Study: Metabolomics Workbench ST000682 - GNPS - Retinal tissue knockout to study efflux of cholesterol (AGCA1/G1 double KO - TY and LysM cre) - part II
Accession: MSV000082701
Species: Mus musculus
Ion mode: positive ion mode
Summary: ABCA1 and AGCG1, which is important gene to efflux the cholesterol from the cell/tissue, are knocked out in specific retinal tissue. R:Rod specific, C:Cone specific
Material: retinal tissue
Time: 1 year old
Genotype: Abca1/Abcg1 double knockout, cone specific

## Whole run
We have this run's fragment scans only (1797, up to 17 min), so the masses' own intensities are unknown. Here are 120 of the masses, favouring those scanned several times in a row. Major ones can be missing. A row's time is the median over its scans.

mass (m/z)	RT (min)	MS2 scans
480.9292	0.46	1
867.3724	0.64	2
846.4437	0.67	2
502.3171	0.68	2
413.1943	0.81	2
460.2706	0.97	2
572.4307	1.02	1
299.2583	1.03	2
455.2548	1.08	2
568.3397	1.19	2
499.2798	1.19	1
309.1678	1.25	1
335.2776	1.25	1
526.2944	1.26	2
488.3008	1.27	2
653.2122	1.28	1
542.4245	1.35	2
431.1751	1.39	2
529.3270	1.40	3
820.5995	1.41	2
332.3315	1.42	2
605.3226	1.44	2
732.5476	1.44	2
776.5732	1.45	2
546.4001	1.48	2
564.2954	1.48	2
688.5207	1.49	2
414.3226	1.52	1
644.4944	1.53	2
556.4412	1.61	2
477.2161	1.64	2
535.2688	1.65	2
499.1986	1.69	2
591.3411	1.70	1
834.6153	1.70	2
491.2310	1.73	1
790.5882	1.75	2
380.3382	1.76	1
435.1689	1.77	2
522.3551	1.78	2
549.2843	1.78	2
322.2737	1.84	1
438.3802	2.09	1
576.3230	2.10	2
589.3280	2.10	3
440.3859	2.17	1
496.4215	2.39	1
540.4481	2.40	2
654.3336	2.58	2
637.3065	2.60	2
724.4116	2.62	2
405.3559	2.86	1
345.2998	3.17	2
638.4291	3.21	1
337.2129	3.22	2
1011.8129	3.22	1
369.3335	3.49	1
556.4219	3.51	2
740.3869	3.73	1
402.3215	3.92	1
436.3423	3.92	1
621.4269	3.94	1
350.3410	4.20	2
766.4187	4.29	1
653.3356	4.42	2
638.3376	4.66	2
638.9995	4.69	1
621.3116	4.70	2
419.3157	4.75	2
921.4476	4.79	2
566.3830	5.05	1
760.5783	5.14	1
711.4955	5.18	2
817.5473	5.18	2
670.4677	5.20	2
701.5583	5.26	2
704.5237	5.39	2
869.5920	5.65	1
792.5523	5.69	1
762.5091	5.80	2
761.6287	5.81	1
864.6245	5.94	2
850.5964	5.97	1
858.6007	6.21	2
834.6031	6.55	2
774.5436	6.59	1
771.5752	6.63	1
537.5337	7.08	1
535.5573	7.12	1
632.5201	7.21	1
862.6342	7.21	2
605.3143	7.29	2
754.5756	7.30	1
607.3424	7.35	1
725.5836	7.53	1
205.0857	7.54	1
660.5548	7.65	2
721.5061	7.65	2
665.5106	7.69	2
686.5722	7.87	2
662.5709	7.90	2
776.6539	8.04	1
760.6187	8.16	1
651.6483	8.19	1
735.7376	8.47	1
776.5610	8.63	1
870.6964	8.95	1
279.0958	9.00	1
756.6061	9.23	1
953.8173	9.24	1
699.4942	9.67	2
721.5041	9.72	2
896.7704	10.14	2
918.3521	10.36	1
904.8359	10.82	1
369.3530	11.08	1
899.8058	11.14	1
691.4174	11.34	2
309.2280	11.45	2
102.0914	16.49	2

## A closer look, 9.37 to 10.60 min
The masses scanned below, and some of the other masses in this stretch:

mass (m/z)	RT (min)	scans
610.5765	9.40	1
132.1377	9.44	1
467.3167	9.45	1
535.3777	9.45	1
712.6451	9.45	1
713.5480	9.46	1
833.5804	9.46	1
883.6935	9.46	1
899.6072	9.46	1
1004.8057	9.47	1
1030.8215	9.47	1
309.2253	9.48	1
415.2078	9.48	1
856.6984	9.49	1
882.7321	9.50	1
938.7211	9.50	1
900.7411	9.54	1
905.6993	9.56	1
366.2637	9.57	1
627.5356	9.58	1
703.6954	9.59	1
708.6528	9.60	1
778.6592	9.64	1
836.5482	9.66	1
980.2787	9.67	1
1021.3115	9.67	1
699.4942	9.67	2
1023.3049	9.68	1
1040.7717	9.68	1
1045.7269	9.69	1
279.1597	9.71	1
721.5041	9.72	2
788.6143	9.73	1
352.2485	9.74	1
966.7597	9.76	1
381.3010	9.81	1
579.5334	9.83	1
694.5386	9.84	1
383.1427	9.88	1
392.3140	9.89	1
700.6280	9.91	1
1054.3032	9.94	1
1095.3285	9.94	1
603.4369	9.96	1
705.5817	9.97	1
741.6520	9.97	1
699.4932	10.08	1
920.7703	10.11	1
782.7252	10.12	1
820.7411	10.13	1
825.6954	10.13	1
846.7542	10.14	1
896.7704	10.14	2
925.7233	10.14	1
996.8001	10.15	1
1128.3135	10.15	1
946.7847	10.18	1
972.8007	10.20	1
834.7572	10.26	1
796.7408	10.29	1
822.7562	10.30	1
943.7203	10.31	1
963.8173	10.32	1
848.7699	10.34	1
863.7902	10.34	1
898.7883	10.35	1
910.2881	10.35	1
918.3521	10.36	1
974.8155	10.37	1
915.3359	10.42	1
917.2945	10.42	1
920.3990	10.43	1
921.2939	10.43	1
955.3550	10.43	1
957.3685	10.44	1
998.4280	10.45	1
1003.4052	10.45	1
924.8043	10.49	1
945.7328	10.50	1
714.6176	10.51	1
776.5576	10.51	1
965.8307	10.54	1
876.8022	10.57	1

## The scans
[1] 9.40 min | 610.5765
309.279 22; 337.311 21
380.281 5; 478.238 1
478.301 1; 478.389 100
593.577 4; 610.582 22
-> Best ion formula, uncertain: C38H76NO4+. Much of the strong signal is not assigned to this ion.

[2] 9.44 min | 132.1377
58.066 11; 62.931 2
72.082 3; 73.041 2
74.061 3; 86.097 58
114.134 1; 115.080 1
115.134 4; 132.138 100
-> Best ion formula, uncertain: C7H18NO+. The call may need more than this one scan.

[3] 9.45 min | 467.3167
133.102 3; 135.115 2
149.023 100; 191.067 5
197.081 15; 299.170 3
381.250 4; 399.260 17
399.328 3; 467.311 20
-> Best ion formula, uncertain: C30H43O4+. (p = 0.69).
Fragment ions: 149.023 C8H5O3+; 197.081 C10H13O4+; 467.311 C30H43O4+ (precursor)

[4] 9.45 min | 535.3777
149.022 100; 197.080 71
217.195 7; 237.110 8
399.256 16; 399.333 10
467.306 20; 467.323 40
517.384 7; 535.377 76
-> Best ion formula, uncertain: C35H51O4+.

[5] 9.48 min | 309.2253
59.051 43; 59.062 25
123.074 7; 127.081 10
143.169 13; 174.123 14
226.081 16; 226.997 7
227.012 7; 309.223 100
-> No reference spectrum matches. No confident formula. Fragments with one fitting formula: 174.123 C7H16N3O2+.

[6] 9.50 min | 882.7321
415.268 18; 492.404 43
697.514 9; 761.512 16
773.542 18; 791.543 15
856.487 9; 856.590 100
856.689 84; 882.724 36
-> Best ion formula, uncertain: C59H96NO4+. This ion alone may not settle the call. Much of the strong signal is not assigned to this ion.

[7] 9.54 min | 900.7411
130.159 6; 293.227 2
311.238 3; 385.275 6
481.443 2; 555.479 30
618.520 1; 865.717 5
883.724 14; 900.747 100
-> The ion is C59H98NO5+. (p = 0.98).
Fragment ions: 293.227 C22H29+; 311.238 C22H31O+; 385.275 C25H37O3+; 481.443 C34H57O+; 555.479 C37H63O3+; 900.747 C59H98NO5+ (precursor)

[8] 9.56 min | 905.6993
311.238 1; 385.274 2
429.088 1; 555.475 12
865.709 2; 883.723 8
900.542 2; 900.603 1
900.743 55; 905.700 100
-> The ion is C59H94NaO5+. This ion alone may not settle the call.

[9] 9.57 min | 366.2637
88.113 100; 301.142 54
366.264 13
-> Best ion formula, uncertain: C21H36NO4+. This scan alone may not settle the call.

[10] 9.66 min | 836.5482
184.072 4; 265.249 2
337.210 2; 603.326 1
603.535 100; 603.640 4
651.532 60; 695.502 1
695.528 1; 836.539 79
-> Fragments are those of a phosphatidylserine. Mass fits PS 40:6, C46H78NO10P, as [M+H]+.
Fragment ions: 603.535 C39H71O4+; 836.539 C46H79NO10P+ (precursor)

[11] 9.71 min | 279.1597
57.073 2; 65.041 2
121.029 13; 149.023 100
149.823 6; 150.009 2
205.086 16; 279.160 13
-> Ion C16H23O4+, likely [M+H]+ of C16H22O4; structure open. (p = 0.96).
Fragment ions: 121.029 C7H5O2+ (C9H18O2 lost); 149.023 C8H5O3+ (C8H18O lost); 205.086 C12H13O3+ (C4H10O lost); 279.160 C16H23O4+ (precursor)
Structure candidates for C16H22O4 [M+H]+, most likely first: Octyl hydrogen phthalate, CCCCCCCCOC(=O)c1ccccc1C(=O)O (46%); Dibutyl phthalate, CCCCOC(=O)c1ccccc1C(=O)OCCCC (14%); Diisobutyl phthalate, CC(C)COC(=O)c1ccccc1C(=O)OCC(C)C (4%); none of these (36%)

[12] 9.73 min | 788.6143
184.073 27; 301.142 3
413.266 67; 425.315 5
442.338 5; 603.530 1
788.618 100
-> Likely the lipid PC 36:1 (C44H86NO8P, [M+H]+). (p = 0.71).
Fragment ions: 184.073 C5H15NO4P+; 413.266 C19H42O7P+; 788.618 C44H87NO8P+ (precursor)

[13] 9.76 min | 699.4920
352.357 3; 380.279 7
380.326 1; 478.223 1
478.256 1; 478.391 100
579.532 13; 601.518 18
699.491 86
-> Best ion formula, uncertain: C37H73NaO8P+. This scan alone may not settle the call. (p = 0.55).
Fragment ions: 579.532 C35H72NaO4+ (C2HO4P lost); 601.518 C37H70NaO4+ (H3PO4 lost); 699.491 C37H73NaO8P+ (precursor)

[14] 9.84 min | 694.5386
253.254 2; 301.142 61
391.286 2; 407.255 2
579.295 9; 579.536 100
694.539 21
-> The ion is C37H77NO8P+.

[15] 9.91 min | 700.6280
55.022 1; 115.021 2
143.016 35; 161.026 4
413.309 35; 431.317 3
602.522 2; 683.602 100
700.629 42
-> Tentatively octadecyl 3-(3-octadecoxy-3-oxopropyl)sulfanylpropanoate, CCCCCCCCCCCCCCCCCCOC(=O)CCSCCC(=O)OCCCCCCCCCCCCCCCCCC or a related isomer (C42H82O4S, [M+NH4]+). (p = 0.52).
Fragment ions: 143.016 C6H7O2S+; 683.602 C42H83O4S+ (NH3 lost); 700.629 C42H86NO4S+ (precursor)

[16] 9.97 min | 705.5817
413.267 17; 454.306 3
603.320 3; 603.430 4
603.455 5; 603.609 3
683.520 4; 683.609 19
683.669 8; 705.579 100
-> Elutes with scan 15, and together they fit one molecule, C42H82O4S, as [M+NH4]+ there and [M+Na]+ here. That would make the ion C42H82NaO4S+.

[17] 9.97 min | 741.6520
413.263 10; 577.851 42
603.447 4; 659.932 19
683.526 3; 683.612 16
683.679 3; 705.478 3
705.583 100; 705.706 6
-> Best ion formula, uncertain: C44H89N2O4S+. This ion alone may not settle the call.

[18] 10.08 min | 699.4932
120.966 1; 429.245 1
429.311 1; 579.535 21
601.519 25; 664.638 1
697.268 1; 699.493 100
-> Ion C37H73NaO8P+, likely [M+Na]+ of C37H73O8P; structure open. (p = 0.99).
Fragment ions: 579.535 C35H72NaO4+ (C2HO4P lost); 601.519 C37H70NaO4+ (H3PO4 lost); 699.493 C37H73NaO8P+ (precursor)

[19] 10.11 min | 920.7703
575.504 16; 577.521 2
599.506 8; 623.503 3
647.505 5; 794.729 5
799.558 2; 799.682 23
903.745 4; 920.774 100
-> The ion is C59H102NO6+. (p = 1.00). Class: Glycerolipids.
Fragment ions: 575.504 C37H67O4+; 577.521 C37H69O4+; 623.503 C41H67O4+; 647.505 C43H67O4+; 794.729 C57H94O+•; 799.682 C51H91O6+ (C8H11N lost); 903.745 C59H99O6+ (NH3 lost); 920.774 C59H102NO6+ (precursor)

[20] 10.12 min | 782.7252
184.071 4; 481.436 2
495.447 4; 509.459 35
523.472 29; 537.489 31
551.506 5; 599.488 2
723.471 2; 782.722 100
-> triacylglycerol; TG 45:0; C48H92O6; [M+NH4]+.
Fragment ions: 509.459 C32H61O4+; 523.472 C33H63O4+; 537.489 C34H65O4+; 551.506 C35H67O4+; 782.722 C48H96NO6+ (precursor)

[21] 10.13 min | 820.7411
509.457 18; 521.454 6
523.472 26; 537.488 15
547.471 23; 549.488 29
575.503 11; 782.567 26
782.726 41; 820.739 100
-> The ion is C51H98NO6+. (p = 0.99).
Fragment ions: 509.457 C32H61O4+; 521.454 C33H61O4+; 523.472 C33H63O4+; 537.488 C34H65O4+; 547.471 C35H63O4+; 549.488 C35H65O4+; 575.503 C37H67O4+; 782.726 C48H96NO6+ (C3H2 lost); 820.739 C51H98NO6+ (precursor)

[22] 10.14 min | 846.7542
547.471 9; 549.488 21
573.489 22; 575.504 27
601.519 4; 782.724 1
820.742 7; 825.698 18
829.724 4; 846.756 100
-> The ion is C53H100NO6+. (p = 1.00).
Fragment ions: 547.471 C35H63O4+; 549.488 C35H65O4+; 573.489 C37H65O4+; 575.504 C37H67O4+; 601.519 C39H69O4+; 782.724 C48H96NO6+ (C5H4 lost); 820.742 C51H98NO6+ (C2H2 lost); 829.724 C53H97O6+ (NH3 lost); 846.756 C53H100NO6+ (precursor)

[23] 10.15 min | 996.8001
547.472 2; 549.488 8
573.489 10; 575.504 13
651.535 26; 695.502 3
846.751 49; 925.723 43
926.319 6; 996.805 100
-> The ion is C65H106NO6+. (p = 0.97).
Fragment ions: 549.488 C35H65O4+; 573.489 C37H65O4+; 575.504 C37H67O4+; 651.535 C43H71O4+; 695.502 C47H67O4+; 925.723 C61H97O6+ (C4H9N lost); 996.805 C65H106NO6+ (precursor)

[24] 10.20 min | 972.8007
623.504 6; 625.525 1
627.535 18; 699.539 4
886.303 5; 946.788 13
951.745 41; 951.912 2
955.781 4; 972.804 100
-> The ion is C63H106NO6+.

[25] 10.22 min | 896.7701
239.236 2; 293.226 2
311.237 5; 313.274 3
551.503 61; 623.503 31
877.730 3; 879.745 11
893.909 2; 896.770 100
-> triacylglycerol; TG 54:6; C57H98O6; [M+NH4]+.
Fragment ions: 293.226 C22H29+; 311.237 C22H31O+; 313.274 C19H37O3+; 551.503 C35H67O4+; 623.503 C41H67O4+; 879.745 C57H99O6+ (NH3 lost); 896.770 C57H102NO6+ (precursor)

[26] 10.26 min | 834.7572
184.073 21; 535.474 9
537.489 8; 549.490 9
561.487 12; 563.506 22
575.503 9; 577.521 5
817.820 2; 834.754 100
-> Lipid: TG 49:2 (C52H96O6, [M+NH4]+).
Fragment ions: 535.474 C34H63O4+; 537.489 C34H65O4+; 549.490 C35H65O4+; 561.487 C36H65O4+; 563.506 C36H67O4+; 575.503 C37H67O4+; 577.521 C37H69O4+; 834.754 C52H100NO6+ (precursor)

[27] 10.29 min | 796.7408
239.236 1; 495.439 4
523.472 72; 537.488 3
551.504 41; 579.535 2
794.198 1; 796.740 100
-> [M+NH4]+ of TG 46:0, C49H94O6 (rule-based lipid annotation).
Fragment ions: 495.439 C31H59O4+; 523.472 C33H63O4+; 537.488 C34H65O4+; 551.504 C35H67O4+; 796.740 C49H98NO6+ (precursor)

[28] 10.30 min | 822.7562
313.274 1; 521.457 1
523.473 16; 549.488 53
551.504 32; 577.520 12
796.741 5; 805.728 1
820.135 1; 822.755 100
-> Level 3: TG 48:1 | C51H96O6 | [M+NH4]+.
Fragment ions: 523.473 C33H63O4+; 549.488 C35H65O4+; 551.504 C35H67O4+; 577.520 C37H69O4+; 796.741 C49H98NO6+ (C2H2 lost); 822.755 C51H100NO6+ (precursor)

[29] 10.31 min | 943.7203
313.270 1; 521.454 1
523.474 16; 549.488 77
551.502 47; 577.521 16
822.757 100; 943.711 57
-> Best ion formula, uncertain: C59H100KO6+. This ion alone may not settle the call. (p = 0.52).
Fragment ions: 523.474 C33H63O4+; 549.488 C35H65O4+; 551.502 C35H67O4+; 577.521 C37H69O4+; 943.711 C59H100KO6+ (precursor)

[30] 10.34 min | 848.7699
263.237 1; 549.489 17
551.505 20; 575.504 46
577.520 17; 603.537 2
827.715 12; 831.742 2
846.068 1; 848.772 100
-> triacylglycerol; TG 50:2; C53H98O6; [M+NH4]+.
Fragment ions: 549.489 C35H65O4+; 551.505 C35H67O4+; 575.504 C37H67O4+; 577.520 C37H69O4+; 603.537 C39H71O4+; 848.772 C53H102NO6+ (precursor)

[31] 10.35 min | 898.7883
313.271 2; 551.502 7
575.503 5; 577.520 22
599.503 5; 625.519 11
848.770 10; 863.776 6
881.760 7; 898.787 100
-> The ion is C57H104NO6+. (p = 1.00).
Fragment ions: 551.502 C35H67O4+; 575.503 C37H67O4+; 577.520 C37H69O4+; 599.503 C39H67O4+; 625.519 C41H69O4+; 848.770 C53H102NO6+ (C4H2 lost); 863.776 C57H101NO4+•; 881.760 C57H101O6+ (NH3 lost); 898.787 C57H104NO6+ (precursor)

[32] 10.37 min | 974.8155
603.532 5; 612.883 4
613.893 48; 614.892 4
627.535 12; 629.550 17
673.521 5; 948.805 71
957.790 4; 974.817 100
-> The ion is C63H108NO6+. (p = 0.94). Class: Glycerolipids.
Fragment ions: 603.532 C39H71O4+; 627.535 C41H71O4+; 629.550 C41H73O4+; 673.521 C45H69O4+; 948.805 C61H106NO6+ (C2H2 lost); 957.790 C63H105O6+ (NH3 lost); 974.817 C63H108NO6+ (precursor)

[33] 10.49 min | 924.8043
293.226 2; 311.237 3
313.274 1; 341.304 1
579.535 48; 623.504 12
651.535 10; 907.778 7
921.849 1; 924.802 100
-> Lipid: TG 56:6 (C59H102O6, [M+NH4]+).
Fragment ions: 311.237 C22H31O+; 579.535 C37H71O4+; 623.504 C41H67O4+; 651.535 C43H71O4+; 907.778 C59H103O6+ (NH3 lost); 924.802 C59H106NO6+ (precursor)

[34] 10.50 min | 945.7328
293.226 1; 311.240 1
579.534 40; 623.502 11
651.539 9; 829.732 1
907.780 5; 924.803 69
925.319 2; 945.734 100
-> Elutes with scan 33, and the two masses fit one molecule, C59H102O6, as [M+NH4]+ there and [M+K]+ here. That would make the ion C59H102KO6+.

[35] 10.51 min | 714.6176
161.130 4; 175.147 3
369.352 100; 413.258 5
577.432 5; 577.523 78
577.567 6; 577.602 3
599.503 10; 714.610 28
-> The ion is C49H80NO2+. (p = 0.99).
Fragment ions: 369.352 C27H45+; 577.523 C40H67NO+•; 714.610 C49H80NO2+ (precursor)

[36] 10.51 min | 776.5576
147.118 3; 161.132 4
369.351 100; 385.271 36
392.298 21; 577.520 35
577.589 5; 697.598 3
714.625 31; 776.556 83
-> Best ion formula, uncertain: C45H79NO7P+. (p = 0.75). Class: Glycerophospholipids.
Fragment ions: 369.351 C27H45+; 385.271 C18H42O6P+; 577.520 C37H69O4+ (C8H10NO3P lost); 776.556 C45H79NO7P+ (precursor)

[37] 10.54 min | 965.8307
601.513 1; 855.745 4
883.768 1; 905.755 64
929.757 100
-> Best ion formula, uncertain: C61H109N2O6+. This ion alone may not settle the call. Much of the strong signal is not assigned to this ion.

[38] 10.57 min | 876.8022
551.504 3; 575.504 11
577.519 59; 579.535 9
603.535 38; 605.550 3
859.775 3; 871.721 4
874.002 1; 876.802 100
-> Level 3: TG 52:2 | C55H102O6 | [M+NH4]+.
Fragment ions: 551.504 C35H67O4+; 575.504 C37H67O4+; 577.519 C37H69O4+; 579.535 C37H71O4+; 603.535 C39H71O4+; 605.550 C39H73O4+; 859.775 C55H103O6+ (NH3 lost); 876.802 C55H106NO6+ (precursor)

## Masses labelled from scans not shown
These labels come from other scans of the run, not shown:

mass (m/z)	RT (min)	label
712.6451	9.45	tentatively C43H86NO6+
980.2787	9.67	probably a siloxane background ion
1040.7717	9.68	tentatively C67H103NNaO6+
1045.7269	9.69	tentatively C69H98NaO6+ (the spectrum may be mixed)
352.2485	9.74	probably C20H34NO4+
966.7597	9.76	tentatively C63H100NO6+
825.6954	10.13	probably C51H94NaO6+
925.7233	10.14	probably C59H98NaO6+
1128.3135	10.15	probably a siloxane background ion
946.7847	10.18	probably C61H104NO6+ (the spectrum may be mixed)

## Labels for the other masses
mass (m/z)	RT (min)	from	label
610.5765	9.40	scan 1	tentatively C38H76NO4+ (the spectrum may be mixed)
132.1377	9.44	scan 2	tentatively C7H18NO+
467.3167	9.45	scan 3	tentatively C30H43O4+
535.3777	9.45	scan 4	tentatively C35H51O4+
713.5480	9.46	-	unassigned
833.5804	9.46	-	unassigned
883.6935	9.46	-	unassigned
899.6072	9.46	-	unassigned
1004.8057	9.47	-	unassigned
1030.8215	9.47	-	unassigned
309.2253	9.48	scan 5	unassigned
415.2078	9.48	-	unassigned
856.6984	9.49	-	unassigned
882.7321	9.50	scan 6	tentatively C59H96NO4+ (the spectrum may be mixed)
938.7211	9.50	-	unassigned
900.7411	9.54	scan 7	C59H98NO5+
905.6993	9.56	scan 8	probably C59H94NaO5+
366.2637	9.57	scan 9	tentatively C21H36NO4+
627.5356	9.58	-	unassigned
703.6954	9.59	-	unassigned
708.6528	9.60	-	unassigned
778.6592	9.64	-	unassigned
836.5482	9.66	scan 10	PS 40:6, C46H78NO10P [M+H]+
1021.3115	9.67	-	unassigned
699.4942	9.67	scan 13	tentatively C37H73NaO8P+
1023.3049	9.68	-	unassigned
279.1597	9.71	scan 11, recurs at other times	probably C16H22O4 [M+H]+ (perhaps background, or a peak's tail)
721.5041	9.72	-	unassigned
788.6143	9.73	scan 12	likely PC 36:1, C44H86NO8P [M+H]+
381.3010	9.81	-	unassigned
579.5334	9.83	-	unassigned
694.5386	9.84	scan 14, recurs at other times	probably C37H77NO8P+ (perhaps background, or a peak's tail)
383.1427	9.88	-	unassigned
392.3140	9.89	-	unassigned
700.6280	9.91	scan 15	tentatively octadecyl 3-(3-octadecoxy-3-oxopropyl)sulfanylpropanoate or an isomer, C42H82O4S [M+NH4]+, usually a lab contaminant
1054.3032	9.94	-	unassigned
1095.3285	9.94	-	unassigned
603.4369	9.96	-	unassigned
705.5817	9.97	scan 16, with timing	probably [M+Na]+ of the molecule that gives 700.6280 (C42H82O4S), usually a lab contaminant
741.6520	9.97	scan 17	tentatively C44H89N2O4S+
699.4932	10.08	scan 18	probably C37H73O8P [M+Na]+
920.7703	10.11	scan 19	C59H102NO6+
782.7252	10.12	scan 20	TG 45:0, C48H92O6 [M+NH4]+
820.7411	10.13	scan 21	C51H98NO6+
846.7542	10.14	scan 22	C53H100NO6+
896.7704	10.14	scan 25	TG 54:6, C57H98O6 [M+NH4]+
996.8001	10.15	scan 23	C65H106NO6+
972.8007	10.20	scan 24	probably C63H106NO6+
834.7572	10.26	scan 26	TG 49:2, C52H96O6 [M+NH4]+
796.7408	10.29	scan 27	TG 46:0, C49H94O6 [M+NH4]+
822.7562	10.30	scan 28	TG 48:1, C51H96O6 [M+NH4]+
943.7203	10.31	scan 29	tentatively C59H100KO6+
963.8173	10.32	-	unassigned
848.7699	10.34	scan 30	TG 50:2, C53H98O6 [M+NH4]+
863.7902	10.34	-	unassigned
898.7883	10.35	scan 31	C57H104NO6+
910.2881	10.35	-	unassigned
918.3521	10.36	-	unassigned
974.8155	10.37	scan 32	C63H108NO6+
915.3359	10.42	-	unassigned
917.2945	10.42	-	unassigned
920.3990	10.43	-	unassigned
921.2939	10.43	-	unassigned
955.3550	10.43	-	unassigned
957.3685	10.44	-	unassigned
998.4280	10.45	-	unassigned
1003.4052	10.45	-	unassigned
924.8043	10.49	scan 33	TG 56:6, C59H102O6 [M+NH4]+
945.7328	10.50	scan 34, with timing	probably [M+K]+ of the molecule that gives 924.8043 (TG 56:6)
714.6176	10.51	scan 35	C49H80NO2+
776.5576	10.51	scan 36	tentatively C45H79NO7P+
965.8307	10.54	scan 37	tentatively C61H109N2O6+ (the spectrum may be mixed)
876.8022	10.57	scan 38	TG 52:2, C55H102O6 [M+NH4]+

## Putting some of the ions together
- At 9.91 min, 2 masses probably come from one molecule, tentatively octadecyl 3-(3-octadecoxy-3-oxopropyl)sulfanylpropanoate or an isomer (C42H82O4S), usually a lab contaminant: 700.6280 [M+NH4]+ and 705.5817 [M+Na]+.
- At 10.49 min, 2 masses probably come from one molecule, TG 56:6 (C59H102O6): 924.8043 [M+NH4]+ and 945.7328 [M+K]+.